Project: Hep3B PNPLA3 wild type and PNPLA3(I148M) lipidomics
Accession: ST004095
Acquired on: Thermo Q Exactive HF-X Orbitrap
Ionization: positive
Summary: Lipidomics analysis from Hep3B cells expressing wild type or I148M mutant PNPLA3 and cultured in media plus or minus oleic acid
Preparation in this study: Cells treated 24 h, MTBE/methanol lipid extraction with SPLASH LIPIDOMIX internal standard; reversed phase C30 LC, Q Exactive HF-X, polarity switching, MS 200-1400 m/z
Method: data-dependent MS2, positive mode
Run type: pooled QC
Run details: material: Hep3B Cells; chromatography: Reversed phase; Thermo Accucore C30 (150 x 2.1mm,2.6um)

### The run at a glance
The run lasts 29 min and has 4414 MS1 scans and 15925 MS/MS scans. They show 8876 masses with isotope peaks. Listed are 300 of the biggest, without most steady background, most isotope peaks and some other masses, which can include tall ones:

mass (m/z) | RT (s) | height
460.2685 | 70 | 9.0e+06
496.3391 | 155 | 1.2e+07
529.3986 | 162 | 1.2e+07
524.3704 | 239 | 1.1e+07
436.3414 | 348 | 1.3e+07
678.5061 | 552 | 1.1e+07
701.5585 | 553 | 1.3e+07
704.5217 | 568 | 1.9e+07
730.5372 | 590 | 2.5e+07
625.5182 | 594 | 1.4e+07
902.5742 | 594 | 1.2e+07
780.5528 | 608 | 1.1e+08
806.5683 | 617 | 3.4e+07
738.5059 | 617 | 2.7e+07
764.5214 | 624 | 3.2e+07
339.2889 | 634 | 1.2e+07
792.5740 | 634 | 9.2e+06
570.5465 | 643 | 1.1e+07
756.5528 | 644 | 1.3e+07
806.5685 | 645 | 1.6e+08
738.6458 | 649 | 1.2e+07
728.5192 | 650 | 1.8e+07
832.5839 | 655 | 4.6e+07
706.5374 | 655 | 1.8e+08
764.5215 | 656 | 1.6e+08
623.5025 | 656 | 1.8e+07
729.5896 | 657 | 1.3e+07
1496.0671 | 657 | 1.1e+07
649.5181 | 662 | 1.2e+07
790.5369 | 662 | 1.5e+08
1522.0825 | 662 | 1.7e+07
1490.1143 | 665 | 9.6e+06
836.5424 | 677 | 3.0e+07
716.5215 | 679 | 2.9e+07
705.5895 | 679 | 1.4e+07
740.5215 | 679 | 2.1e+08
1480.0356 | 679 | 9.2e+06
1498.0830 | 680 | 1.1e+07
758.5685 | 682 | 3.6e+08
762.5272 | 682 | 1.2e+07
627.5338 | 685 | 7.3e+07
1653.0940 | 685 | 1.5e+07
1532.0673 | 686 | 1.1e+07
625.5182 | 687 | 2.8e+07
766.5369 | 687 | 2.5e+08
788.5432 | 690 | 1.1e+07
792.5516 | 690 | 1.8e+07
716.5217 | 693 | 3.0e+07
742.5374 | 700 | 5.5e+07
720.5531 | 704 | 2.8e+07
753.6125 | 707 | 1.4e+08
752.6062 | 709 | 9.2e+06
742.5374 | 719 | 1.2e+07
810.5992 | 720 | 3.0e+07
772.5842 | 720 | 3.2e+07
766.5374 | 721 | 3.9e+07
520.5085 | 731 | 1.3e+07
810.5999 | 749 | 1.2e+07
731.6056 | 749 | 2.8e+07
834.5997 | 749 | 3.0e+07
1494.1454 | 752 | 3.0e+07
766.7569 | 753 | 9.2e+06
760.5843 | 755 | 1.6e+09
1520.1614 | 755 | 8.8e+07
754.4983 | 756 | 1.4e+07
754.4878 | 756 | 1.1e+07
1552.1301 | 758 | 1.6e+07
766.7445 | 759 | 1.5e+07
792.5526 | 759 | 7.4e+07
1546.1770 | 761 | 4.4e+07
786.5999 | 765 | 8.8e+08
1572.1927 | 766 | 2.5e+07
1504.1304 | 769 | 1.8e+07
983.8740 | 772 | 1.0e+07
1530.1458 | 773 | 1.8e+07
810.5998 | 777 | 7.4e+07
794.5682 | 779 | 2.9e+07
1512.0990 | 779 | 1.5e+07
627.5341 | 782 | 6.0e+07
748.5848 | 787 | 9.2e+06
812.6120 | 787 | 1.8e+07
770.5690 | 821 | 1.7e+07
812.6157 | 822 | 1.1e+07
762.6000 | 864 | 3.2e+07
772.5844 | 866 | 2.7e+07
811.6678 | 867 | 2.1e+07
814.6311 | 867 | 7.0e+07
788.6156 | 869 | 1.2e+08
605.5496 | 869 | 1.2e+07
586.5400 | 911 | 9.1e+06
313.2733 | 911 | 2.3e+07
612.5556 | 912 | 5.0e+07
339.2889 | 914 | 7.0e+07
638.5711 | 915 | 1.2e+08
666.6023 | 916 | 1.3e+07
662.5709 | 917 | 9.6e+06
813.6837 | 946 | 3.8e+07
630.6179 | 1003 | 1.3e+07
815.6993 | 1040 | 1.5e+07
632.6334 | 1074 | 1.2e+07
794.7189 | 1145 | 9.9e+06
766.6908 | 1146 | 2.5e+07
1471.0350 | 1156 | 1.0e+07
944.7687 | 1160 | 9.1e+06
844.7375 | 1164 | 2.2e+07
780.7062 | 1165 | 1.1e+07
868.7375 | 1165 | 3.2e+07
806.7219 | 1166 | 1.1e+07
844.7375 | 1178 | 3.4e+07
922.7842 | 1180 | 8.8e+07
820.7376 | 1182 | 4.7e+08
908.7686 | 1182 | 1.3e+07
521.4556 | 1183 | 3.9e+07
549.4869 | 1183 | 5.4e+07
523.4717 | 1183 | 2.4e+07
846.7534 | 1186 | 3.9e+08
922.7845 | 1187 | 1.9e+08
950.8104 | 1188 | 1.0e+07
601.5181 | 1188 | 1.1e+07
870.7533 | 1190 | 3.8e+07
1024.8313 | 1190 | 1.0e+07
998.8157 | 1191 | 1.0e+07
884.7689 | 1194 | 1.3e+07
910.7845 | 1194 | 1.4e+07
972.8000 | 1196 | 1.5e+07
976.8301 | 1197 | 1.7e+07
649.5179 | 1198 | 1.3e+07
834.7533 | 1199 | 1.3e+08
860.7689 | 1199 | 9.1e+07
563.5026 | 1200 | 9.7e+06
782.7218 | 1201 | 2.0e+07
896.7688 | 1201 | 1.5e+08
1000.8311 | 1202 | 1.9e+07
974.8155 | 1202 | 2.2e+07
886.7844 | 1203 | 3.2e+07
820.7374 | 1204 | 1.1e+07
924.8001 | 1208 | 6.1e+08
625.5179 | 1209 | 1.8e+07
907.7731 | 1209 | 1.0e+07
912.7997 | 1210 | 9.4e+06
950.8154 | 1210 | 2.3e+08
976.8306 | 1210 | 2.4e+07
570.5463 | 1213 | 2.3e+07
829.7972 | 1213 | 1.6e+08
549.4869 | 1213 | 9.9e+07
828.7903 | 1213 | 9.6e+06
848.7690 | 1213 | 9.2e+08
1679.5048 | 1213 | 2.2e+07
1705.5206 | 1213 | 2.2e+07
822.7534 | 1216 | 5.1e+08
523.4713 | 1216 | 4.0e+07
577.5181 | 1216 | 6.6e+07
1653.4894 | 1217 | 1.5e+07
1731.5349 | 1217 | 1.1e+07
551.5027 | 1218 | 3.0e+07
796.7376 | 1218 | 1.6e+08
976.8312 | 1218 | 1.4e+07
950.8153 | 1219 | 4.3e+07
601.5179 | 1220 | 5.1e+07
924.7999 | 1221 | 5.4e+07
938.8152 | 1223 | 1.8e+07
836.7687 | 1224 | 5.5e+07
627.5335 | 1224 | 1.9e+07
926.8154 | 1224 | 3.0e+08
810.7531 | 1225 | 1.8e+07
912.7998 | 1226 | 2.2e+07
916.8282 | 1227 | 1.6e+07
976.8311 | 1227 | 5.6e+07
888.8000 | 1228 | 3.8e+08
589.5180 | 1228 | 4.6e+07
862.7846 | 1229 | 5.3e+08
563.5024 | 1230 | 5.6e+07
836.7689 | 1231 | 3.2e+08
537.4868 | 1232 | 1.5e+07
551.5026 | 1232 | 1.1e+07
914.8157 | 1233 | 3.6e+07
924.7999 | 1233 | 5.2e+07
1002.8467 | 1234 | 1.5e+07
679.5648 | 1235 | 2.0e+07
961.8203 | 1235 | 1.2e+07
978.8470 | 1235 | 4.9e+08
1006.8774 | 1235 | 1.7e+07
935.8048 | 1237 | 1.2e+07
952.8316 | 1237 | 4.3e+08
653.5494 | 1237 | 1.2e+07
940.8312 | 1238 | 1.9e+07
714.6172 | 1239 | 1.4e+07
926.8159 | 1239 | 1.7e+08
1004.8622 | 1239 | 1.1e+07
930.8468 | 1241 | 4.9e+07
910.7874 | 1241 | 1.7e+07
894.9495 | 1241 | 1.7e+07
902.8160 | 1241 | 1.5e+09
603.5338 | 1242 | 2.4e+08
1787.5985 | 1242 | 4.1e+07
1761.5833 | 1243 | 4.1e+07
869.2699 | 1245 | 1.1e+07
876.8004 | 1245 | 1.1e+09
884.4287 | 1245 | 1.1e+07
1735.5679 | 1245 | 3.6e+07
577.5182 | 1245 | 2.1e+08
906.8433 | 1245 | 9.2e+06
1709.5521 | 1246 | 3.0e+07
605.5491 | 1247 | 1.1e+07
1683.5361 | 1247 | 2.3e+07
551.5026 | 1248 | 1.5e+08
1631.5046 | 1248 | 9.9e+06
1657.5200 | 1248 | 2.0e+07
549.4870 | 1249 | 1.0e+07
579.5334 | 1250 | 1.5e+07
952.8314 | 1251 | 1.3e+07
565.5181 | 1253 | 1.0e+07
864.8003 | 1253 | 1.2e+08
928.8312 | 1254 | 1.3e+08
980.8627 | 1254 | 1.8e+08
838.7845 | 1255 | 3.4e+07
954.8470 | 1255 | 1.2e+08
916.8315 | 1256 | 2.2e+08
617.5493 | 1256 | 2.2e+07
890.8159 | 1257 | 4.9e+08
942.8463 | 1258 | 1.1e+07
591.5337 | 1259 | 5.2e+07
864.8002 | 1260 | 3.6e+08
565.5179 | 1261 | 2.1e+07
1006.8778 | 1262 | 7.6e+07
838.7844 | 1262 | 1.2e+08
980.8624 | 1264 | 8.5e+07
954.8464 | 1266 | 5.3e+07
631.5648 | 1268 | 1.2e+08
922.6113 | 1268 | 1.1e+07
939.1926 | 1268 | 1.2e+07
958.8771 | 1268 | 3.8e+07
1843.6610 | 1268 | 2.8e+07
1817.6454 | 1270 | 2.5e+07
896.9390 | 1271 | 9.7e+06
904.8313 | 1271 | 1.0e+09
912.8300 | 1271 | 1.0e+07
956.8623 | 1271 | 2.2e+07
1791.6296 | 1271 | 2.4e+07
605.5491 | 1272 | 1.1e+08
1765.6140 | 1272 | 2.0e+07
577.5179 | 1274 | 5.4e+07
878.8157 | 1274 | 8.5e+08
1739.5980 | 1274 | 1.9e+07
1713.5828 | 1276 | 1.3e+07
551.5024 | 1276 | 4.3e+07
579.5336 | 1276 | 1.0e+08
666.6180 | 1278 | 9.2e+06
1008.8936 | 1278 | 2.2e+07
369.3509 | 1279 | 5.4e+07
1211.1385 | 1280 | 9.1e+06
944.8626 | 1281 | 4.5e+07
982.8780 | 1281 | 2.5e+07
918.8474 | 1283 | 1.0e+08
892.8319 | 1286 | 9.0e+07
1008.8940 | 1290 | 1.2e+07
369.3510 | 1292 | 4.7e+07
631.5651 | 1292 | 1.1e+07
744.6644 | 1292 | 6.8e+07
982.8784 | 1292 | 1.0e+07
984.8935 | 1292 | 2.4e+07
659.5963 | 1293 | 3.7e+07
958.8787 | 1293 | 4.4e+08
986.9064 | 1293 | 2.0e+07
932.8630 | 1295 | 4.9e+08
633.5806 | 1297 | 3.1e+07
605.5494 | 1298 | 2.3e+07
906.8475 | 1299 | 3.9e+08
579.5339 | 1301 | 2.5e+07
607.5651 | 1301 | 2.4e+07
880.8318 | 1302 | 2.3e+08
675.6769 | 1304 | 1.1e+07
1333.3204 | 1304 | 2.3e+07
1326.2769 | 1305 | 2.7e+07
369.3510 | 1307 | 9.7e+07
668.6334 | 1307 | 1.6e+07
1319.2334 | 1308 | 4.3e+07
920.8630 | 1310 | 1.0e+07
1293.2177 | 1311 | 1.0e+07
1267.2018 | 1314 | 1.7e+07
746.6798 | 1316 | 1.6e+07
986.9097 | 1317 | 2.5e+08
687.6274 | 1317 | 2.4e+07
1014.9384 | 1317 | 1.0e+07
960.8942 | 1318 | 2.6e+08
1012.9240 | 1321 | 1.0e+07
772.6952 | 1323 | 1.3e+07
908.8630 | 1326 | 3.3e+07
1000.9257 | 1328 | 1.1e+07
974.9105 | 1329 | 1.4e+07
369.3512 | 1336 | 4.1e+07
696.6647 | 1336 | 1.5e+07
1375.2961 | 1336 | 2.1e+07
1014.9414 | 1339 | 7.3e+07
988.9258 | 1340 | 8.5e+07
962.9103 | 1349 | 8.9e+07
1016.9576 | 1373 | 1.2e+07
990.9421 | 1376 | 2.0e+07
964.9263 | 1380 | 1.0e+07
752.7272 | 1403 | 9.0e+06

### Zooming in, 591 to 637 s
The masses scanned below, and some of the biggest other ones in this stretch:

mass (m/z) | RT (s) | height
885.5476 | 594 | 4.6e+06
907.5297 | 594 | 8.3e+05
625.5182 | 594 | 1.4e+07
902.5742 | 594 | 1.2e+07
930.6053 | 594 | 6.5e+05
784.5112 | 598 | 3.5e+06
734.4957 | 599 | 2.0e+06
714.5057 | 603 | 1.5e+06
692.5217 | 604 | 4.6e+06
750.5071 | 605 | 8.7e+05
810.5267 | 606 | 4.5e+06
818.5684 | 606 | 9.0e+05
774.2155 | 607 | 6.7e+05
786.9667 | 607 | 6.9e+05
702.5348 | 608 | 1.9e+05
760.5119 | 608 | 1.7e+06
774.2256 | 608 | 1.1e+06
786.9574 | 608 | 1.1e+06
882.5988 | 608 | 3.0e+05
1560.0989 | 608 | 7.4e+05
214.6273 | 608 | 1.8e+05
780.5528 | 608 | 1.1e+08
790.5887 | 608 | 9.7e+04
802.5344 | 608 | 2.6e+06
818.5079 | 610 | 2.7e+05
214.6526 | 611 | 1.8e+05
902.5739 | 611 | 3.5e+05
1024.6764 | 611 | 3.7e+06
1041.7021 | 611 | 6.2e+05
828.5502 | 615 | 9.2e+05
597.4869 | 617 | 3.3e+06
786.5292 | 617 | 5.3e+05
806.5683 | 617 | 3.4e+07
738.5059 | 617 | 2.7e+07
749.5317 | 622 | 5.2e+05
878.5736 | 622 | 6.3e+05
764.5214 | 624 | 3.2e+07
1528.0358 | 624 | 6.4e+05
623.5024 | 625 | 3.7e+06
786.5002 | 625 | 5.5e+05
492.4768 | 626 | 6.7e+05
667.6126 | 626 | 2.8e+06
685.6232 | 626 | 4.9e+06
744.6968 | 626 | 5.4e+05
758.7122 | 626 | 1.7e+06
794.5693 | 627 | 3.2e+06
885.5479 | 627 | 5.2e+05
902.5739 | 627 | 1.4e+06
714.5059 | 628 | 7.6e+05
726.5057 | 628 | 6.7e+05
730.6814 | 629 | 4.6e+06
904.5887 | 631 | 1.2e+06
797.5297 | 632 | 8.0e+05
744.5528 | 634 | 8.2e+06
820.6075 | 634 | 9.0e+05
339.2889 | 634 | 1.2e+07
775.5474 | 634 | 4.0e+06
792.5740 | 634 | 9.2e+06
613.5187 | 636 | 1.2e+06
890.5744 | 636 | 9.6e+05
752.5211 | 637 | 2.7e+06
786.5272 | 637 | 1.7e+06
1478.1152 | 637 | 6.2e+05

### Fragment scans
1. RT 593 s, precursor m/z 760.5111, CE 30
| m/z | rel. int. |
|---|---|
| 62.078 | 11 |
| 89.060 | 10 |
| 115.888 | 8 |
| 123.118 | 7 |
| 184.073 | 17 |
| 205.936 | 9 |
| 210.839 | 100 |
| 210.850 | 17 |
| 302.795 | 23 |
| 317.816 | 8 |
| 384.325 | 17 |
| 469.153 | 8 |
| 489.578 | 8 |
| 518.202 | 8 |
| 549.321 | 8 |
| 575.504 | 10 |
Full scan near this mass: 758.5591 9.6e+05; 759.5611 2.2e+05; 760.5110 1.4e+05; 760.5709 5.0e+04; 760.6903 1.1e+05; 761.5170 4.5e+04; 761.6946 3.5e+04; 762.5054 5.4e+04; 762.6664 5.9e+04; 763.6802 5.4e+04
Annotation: Best ion formula, uncertain: C40H75NO10P+. Some main peaks are unassigned, so the spectrum may be mixed. The spectrum may be mixed.

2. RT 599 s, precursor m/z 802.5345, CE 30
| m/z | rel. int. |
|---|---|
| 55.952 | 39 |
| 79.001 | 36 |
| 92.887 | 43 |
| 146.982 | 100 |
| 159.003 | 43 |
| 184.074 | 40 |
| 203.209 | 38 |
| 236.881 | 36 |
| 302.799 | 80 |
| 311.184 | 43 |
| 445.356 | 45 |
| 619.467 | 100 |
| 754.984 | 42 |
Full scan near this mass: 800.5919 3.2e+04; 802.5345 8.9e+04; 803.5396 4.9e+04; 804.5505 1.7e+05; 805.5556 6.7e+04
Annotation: Composition C44H78NNaO8P+; not identified further. This ion alone may not settle the call. Some main peaks are unassigned, so the spectrum may be mixed.

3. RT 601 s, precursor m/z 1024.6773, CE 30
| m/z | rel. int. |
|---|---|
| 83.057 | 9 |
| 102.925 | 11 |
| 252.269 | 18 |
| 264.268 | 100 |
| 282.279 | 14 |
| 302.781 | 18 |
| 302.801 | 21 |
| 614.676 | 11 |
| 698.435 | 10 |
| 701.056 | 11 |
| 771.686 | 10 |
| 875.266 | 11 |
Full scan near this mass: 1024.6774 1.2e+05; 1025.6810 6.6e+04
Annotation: C52H98NO18+; most likely C52H97NO18 as [M+H]+. No structure assigned. A better scan would help confirm this. Estimated probability 0.93.
Possible structures for C52H97NO18 [M+H]+ (probability):
CCCCCCCCCCCCCC=CC(O)C(COC1OC(CO)C(OC2OC(CO)C(OC3OC(CO)C(O)C(O)C3O)C(O)C2O)C(O)C1O)NC(=O)CCCCCCCCCCCCCCC, p=0.26
iGb3Cer d18:1/16:0, CCCCCCCCCCCCCC=CC(O)C(COC1OC(CO)C(OC2OC(CO)C(O)C(OC3OC(CO)C(O)C(O)C3O)C2O)C(O)C1O)NC(=O)CCCCCCCCCCCCCCC, p=0.08
CCCCCCCCCCCCCC=CC(O)C(COC1OC(COC2OC(COC3OC(CO)C(O)C(O)C3O)C(O)C(O)C2O)C(O)C(O)C1O)NC(=O)CCCCCCCCCCCCCCC, p=0.04
not listed, p=0.62
Peaks:
252.269 = C17H34N+
264.268 = C18H34N+
282.279 = C18H36NO+
698.435 = C33H64NO14+
771.686 = C50H91O5+

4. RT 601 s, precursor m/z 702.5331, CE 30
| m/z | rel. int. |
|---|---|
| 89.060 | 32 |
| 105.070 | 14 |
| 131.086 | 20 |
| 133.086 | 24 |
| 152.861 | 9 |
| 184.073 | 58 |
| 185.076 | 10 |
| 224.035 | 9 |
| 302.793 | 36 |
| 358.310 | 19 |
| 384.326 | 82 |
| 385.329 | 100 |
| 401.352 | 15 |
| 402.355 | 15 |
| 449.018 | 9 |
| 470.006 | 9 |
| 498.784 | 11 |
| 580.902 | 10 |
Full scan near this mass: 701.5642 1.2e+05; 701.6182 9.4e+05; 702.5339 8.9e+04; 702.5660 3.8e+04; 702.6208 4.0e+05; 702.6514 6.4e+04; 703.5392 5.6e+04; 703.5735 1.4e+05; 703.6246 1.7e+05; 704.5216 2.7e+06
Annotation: Unknown. The spectrum may be mixed.

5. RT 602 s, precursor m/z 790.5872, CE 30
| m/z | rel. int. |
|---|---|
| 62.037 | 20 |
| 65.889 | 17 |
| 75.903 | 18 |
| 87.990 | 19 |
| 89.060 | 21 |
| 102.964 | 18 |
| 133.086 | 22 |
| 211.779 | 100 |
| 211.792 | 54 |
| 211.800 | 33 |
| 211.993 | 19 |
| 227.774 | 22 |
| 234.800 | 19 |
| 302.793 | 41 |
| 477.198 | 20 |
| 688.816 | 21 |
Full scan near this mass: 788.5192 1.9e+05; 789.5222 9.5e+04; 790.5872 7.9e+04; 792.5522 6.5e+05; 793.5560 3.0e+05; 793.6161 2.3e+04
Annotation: No annotation.

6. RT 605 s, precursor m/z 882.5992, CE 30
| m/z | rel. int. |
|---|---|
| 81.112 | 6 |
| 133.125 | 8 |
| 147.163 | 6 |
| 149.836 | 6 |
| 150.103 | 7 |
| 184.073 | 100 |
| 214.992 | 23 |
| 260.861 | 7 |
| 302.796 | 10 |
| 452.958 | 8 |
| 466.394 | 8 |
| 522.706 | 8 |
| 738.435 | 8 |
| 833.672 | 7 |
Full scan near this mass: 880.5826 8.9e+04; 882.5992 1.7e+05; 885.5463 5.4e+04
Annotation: Fragments are those of a phosphatidylcholine. Mass fits PC 44:10, C52H84NO8P, as [M+H]+.
Peaks:
184.073 = C5H15NO4P+

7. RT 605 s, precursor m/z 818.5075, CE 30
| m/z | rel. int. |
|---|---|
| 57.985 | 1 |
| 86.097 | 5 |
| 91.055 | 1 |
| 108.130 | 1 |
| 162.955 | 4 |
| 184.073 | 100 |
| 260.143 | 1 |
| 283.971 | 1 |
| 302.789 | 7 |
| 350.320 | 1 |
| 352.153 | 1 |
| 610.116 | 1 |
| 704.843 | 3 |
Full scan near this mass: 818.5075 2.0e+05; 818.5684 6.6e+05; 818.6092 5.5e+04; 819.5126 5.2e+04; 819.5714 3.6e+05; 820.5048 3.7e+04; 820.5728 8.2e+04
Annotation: Appears at about the same time as scan 2, and the two masses fit one molecule, C44H78NO8P, as [M+Na]+ there and [M+K]+ here. Tentatively the lipid PC 36:5 (C44H78NO8P, [M+K]+). This ion alone may not settle the call. Estimated probability 0.60. The spectrum may be mixed.
Peaks:
86.097 = C5H12N+

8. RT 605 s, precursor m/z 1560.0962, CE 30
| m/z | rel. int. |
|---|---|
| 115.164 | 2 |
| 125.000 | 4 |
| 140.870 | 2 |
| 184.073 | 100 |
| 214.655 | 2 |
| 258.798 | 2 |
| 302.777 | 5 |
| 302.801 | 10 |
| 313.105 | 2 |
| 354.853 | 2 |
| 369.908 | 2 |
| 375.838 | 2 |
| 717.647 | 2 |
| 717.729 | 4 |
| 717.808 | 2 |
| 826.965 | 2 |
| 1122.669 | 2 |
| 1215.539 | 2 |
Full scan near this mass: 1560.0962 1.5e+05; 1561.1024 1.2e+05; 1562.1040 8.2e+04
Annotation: Elutes with scan 7, and together they fit one molecule, C44H78NO8P, as [M+K]+ there and [2M+H]+ here. Likely the lipid PC 36:5 (C44H78NO8P, [2M+H]+). This ion alone may not settle the call. Estimated probability 0.86.
Peaks:
184.073 = C5H15NO4P+

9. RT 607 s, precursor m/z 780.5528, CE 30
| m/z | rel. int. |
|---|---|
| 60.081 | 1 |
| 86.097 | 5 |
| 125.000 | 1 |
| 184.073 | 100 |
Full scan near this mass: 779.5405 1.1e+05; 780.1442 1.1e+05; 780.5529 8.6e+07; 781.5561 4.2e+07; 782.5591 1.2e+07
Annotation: Elutes with scan 8, and the two masses fit one molecule, C44H78NO8P, as [2M+H]+ there and [M+H]+ here. So this ion is probably C44H79NO8P+.
Peaks:
86.097 = C5H12N+
184.073 = C5H15NO4P+

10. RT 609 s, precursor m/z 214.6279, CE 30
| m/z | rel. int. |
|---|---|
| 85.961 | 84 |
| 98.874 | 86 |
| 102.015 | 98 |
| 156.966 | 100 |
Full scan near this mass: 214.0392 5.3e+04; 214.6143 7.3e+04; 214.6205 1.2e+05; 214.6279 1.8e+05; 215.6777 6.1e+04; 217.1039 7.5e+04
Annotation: Reads as inorganic or metal-containing ion. Estimated probability 0.65. The spectrum may be mixed.

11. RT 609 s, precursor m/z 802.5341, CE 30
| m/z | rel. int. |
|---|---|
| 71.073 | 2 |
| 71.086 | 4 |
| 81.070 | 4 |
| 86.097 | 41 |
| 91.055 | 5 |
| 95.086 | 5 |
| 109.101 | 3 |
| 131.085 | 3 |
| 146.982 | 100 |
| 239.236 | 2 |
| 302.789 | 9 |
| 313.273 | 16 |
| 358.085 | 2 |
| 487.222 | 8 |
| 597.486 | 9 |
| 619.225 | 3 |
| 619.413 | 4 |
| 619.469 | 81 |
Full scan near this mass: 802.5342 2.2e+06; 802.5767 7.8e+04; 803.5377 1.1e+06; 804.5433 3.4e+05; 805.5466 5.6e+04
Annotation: Elutes with scan 7, and together they fit one molecule, C44H78NO8P, as [M+K]+ there and [M+Na]+ here. The ion is then C44H78NNaO8P+.
Peaks:
86.097 = C5H12N+
91.055 = C7H7+
95.086 = C7H11+
146.982 = C2H5NaO4P+
487.222 = C25H37NaO6P+
619.469 = C32H69NaO7P+

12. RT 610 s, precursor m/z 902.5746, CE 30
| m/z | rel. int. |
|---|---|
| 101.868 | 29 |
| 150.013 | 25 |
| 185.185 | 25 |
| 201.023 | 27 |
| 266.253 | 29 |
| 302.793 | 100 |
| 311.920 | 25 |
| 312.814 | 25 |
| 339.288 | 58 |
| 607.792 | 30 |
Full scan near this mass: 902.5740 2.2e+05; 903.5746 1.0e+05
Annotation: Best ion formula, uncertain: C47H85NO13P+. Some main peaks are unassigned, so the spectrum may be mixed.

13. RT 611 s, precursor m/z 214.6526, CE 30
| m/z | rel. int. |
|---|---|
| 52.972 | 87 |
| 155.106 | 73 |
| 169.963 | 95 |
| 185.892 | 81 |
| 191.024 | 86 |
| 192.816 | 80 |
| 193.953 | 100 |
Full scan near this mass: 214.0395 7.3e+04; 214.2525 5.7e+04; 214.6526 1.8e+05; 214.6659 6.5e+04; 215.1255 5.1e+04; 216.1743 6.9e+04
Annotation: Reads as inorganic or metal-containing ion. Estimated probability 0.65.

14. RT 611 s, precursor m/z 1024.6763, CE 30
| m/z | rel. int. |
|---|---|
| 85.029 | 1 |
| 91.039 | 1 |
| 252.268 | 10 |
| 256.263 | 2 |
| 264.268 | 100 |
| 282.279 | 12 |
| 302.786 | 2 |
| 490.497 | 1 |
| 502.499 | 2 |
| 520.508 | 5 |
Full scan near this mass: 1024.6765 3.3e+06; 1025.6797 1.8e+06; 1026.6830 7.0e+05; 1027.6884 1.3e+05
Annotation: Composition C52H98NO18+; not identified further.

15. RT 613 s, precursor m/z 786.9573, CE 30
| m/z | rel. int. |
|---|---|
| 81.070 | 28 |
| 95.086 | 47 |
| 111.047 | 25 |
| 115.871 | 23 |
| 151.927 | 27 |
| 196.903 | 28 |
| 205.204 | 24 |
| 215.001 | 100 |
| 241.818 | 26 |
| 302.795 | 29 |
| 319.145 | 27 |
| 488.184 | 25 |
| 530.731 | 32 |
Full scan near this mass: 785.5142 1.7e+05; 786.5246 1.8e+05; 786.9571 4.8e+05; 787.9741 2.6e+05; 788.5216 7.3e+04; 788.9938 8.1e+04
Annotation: Not annotated.

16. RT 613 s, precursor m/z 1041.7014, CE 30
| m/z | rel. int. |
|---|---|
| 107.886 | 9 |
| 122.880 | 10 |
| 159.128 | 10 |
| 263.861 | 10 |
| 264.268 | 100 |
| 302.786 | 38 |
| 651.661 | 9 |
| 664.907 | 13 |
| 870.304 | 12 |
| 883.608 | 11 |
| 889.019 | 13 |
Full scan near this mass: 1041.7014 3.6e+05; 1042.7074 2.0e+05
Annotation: This mass peaks at the same time as that of scan 3, and together they fit one molecule, C52H97NO18, as [M+H]+ there and [M+NH4]+ here. The ion is then C52H101N2O18+.
Peaks:
264.268 = C18H34N+

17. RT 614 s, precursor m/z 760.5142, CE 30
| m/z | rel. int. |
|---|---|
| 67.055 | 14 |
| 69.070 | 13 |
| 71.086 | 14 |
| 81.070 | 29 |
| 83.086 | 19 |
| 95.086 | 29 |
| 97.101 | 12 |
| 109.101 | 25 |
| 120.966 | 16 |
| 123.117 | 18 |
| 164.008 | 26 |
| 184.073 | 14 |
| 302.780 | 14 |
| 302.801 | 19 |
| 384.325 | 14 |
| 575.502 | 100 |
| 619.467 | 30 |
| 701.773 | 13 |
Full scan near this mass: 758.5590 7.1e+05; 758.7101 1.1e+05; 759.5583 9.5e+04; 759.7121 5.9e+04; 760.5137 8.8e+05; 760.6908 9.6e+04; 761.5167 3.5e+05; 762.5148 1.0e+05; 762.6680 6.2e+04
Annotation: PS 34:2, C40H74NO10P, [M+H]+; phosphatidylserine by its class-specific fragments.
Peaks:
67.055 = C5H7+
69.070 = C5H9+
71.086 = C5H11+
81.070 = C6H9+
83.086 = C6H11+
95.086 = C7H11+
97.101 = C7H13+
109.101 = C8H13+
123.117 = C9H15+

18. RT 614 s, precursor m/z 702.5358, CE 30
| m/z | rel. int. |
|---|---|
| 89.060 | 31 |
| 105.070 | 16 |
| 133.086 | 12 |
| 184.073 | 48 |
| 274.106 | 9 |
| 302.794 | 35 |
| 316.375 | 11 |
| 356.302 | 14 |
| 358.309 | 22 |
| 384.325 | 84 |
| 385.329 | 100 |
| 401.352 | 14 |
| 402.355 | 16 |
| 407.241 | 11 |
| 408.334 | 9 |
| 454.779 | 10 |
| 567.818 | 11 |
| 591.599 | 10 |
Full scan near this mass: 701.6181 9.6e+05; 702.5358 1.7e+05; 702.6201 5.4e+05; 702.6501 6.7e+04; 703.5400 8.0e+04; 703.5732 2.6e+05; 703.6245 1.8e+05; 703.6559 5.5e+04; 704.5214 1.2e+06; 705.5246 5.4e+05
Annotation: Not annotated. The spectrum may be mixed.

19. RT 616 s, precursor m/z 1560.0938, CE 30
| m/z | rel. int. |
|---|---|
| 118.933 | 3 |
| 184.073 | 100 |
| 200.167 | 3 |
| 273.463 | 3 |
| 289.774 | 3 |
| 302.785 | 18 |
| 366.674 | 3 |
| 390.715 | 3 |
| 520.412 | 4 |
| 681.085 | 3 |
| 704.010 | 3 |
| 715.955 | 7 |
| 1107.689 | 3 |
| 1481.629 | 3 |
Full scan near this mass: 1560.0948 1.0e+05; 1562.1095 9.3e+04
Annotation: Elutes with scan 7, and the two masses fit one molecule, C44H78NO8P, as [M+K]+ there and [2M+H]+ here. Tentatively the lipid PC 36:5 (C44H78NO8P, [2M+H]+). This ion alone may not settle the call. Estimated probability 0.65.
Peaks:
184.073 = C5H15NO4P+

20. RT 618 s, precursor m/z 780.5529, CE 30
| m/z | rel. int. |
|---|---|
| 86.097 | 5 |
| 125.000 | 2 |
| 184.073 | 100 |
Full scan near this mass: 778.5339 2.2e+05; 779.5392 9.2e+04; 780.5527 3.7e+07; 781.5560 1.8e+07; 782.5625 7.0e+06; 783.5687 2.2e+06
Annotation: This mass peaks at the same time as that of scan 8, and together they fit one molecule, C44H78NO8P, as [2M+H]+ there and [M+H]+ here. That would make the ion C44H79NO8P+.
Peaks:
86.097 = C5H12N+
184.073 = C5H15NO4P+

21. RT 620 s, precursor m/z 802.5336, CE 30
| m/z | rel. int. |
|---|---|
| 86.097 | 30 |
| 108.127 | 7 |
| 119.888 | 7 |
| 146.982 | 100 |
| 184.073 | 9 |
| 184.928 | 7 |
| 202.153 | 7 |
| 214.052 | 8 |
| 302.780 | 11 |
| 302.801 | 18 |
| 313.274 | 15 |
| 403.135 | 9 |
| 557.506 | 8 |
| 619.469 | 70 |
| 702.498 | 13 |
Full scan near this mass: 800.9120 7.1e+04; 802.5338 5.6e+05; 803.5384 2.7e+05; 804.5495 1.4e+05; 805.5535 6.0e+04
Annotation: This mass peaks at the same time as that of scan 7, and together they fit one molecule, C44H78NO8P, as [M+K]+ there and [M+Na]+ here. That would make the ion C44H78NNaO8P+.
Peaks:
86.097 = C5H12N+
146.982 = C2H5NaO4P+
313.274 = C19H37O3+
619.469 = C32H69NaO7P+

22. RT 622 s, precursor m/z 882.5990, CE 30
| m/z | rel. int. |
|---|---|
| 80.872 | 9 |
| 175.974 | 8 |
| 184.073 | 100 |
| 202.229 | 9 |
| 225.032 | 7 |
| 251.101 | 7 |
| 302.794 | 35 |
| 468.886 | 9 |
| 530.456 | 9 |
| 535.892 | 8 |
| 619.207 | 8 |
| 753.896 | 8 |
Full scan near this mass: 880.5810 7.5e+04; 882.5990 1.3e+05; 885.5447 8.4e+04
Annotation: [M+H]+ of PC 44:10, C52H84NO8P (rule-based lipid annotation).
Peaks:
175.974 = C4H3NO5P+
184.073 = C5H15NO4P+
225.032 = C10H10O4P+

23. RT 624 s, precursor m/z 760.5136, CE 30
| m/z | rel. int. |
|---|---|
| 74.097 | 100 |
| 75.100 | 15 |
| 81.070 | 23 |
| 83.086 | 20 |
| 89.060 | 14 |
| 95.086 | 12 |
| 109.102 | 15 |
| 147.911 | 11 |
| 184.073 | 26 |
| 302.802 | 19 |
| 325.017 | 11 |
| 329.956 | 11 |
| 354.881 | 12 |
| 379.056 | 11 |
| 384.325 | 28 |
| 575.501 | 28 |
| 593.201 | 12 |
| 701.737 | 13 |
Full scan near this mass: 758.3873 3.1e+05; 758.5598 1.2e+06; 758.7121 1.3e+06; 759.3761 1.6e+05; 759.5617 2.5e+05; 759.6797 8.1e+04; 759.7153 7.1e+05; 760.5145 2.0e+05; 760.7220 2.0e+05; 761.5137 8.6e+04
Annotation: No confident match or formula. The spectrum may be mixed.

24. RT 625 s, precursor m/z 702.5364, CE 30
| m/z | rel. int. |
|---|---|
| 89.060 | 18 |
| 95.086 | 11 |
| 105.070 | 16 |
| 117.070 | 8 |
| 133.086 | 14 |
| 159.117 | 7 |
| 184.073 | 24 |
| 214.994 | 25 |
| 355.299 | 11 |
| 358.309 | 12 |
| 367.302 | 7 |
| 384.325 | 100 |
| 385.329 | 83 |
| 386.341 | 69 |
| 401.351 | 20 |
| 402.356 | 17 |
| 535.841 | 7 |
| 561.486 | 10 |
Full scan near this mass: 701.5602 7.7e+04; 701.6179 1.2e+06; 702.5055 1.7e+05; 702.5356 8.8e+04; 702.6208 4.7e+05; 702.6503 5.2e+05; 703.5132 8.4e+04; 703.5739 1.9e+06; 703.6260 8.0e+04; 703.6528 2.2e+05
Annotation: Unassigned. The spectrum may be mixed.

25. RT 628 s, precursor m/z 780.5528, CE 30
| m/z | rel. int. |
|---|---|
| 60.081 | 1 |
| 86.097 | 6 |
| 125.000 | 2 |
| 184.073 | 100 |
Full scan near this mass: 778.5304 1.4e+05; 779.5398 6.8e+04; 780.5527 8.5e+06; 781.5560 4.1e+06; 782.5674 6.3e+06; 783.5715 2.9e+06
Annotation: This mass peaks at the same time as that of scan 8, and together they fit one molecule, C44H78NO8P, as [2M+H]+ there and [M+H]+ here. The ion is then C44H79NO8P+.
Peaks:
86.097 = C5H12N+
184.073 = C5H15NO4P+

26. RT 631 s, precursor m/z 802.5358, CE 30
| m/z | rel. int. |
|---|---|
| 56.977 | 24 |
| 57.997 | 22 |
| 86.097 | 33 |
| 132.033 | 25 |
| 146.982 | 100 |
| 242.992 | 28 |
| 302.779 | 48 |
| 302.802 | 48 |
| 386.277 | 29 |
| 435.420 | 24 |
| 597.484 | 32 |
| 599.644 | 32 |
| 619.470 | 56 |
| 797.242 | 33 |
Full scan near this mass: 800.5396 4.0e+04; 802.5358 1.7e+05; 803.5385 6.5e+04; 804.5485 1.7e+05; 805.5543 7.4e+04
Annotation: This mass peaks at the same time as that of scan 7, and together they fit one molecule, C44H78NO8P, as [M+K]+ there and [M+Na]+ here. Lipid PC 36:5 (C44H78NO8P, [M+Na]+); chains and positions are not fixed. This ion alone may not settle the call. Estimated probability 0.93.
Peaks:
86.097 = C5H12N+
146.982 = C2H5NaO4P+
242.992 = C6H7NNaO6P+•
435.420 = C29H55O2+

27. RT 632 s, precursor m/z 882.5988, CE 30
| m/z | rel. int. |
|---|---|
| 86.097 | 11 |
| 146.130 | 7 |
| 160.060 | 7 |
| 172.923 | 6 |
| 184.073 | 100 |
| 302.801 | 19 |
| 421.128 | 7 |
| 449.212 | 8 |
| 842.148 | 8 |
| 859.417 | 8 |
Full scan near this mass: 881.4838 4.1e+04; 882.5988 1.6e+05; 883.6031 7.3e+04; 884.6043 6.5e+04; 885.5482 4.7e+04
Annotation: PC 44:10, C52H84NO8P, [M+H]+; phosphatidylcholine by its class-specific fragments.
Peaks:
86.097 = C5H12N+
184.073 = C5H15NO4P+
449.212 = C31H29O3+

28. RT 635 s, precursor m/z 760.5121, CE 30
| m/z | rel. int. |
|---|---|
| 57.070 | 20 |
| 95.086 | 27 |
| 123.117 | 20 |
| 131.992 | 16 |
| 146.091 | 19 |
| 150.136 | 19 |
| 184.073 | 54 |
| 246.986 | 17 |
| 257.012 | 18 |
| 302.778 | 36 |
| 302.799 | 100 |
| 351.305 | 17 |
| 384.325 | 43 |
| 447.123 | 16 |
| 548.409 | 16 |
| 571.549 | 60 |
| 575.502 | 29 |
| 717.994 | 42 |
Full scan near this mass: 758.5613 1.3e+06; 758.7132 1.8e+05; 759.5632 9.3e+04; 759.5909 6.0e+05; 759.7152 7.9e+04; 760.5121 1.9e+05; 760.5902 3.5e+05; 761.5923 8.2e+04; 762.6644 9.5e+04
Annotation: No annotation. The spectrum may be mixed.

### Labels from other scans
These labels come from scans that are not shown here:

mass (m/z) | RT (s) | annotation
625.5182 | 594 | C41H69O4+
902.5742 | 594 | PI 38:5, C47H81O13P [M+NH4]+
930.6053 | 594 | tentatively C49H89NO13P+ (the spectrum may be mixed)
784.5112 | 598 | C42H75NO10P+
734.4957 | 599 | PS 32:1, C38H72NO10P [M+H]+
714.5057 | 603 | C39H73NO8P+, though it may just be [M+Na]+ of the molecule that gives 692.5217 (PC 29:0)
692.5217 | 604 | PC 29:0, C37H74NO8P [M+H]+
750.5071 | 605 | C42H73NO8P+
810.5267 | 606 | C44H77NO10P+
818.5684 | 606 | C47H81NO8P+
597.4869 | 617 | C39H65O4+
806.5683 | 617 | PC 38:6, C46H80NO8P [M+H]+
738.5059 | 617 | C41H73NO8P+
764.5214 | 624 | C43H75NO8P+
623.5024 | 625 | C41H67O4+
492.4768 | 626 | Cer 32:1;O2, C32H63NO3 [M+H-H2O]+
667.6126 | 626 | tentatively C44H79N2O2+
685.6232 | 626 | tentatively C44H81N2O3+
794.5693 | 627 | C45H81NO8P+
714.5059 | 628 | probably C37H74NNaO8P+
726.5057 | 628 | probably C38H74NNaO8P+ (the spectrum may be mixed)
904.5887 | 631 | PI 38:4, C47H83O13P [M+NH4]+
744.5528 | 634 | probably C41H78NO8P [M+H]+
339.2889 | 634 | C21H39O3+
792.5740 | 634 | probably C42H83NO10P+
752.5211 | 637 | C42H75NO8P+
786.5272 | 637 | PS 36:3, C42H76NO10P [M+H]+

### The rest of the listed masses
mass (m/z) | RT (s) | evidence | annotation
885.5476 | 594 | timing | probably [M+H]+ of the molecule that gives 902.5742 (PI 38:5)
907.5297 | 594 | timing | probably [M+Na]+ of the molecule that gives 902.5742 (PI 38:5)
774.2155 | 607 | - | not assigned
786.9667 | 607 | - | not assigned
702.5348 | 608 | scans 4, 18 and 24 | not assigned
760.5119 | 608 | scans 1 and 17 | PS 34:2, C40H74NO10P [M+H]+
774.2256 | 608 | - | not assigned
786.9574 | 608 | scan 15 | not assigned
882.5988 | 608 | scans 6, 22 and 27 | PC 44:10, C52H84NO8P [M+H]+
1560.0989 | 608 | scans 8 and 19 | likely PC 36:5, C44H78NO8P [2M+H]+
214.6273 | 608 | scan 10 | probably an inorganic or metal-containing ion
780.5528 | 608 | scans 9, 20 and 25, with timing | probably [M+H]+ of the molecule that gives 802.5344 (likely PC 36:5)
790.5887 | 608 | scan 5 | not assigned
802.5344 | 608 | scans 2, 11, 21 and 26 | likely PC 36:5, C44H78NO8P [M+Na]+
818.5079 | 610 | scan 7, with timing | probably [M+K]+ of the molecule that gives 802.5344 (likely PC 36:5)
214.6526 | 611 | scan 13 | probably an inorganic or metal-containing ion
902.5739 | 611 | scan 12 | tentatively C47H85NO13P+ (the spectrum may be mixed)
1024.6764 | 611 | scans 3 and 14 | probably C52H97NO18 [M+H]+
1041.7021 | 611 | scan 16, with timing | probably [M+NH4]+ of the molecule that gives 1024.6764 (C52H97NO18)
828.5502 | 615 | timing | probably [M+Na]+ of the molecule that gives 806.5683 (PC 38:6)
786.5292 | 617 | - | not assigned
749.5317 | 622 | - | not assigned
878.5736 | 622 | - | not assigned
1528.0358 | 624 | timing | probably [2M+H]+ of the molecule that gives 764.5214 (C43H74NO8P)
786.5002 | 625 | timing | probably [M+Na]+ of the molecule that gives 764.5214 (C43H74NO8P)
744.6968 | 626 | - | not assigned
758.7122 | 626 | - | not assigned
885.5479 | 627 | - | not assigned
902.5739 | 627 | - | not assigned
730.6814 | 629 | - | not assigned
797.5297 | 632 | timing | probably [M+Na]+ of the molecule that gives 792.5740 (C42H79O10P)
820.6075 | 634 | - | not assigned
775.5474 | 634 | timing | probably [M+H]+ of the molecule that gives 792.5740 (C42H79O10P)
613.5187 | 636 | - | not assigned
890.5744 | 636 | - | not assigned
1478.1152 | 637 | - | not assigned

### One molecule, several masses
- At 594 s, 3 masses probably come from one molecule, PI 38:5 (C47H81O13P): 902.5742 [M+NH4]+, 885.5476 [M+H]+ and 907.5297 [M+Na]+.
- At 608 s, 3 masses probably come from one molecule, likely PC 36:5 (C44H78NO8P): 802.5344 [M+Na]+, 780.5528 [M+H]+ and 818.5079 [M+K]+.
- At 611 s, 2 masses probably come from one molecule, C52H97NO18: 1024.6764 [M+H]+ and 1041.7021 [M+NH4]+.
- At 617 s, 2 masses probably come from one molecule, PC 38:6 (C46H80NO8P): 806.5683 [M+H]+ and 828.5502 [M+Na]+.
- At 624 s, 3 masses probably come from one molecule, C43H74NO8P: 764.5214 [M+H]+, 786.5002 [M+Na]+ and 1528.0358 [2M+H]+.
- At 634 s, 3 masses probably come from one molecule, C42H79O10P: 792.5740 [M+NH4]+, 775.5474 [M+H]+ and 797.5297 [M+Na]+.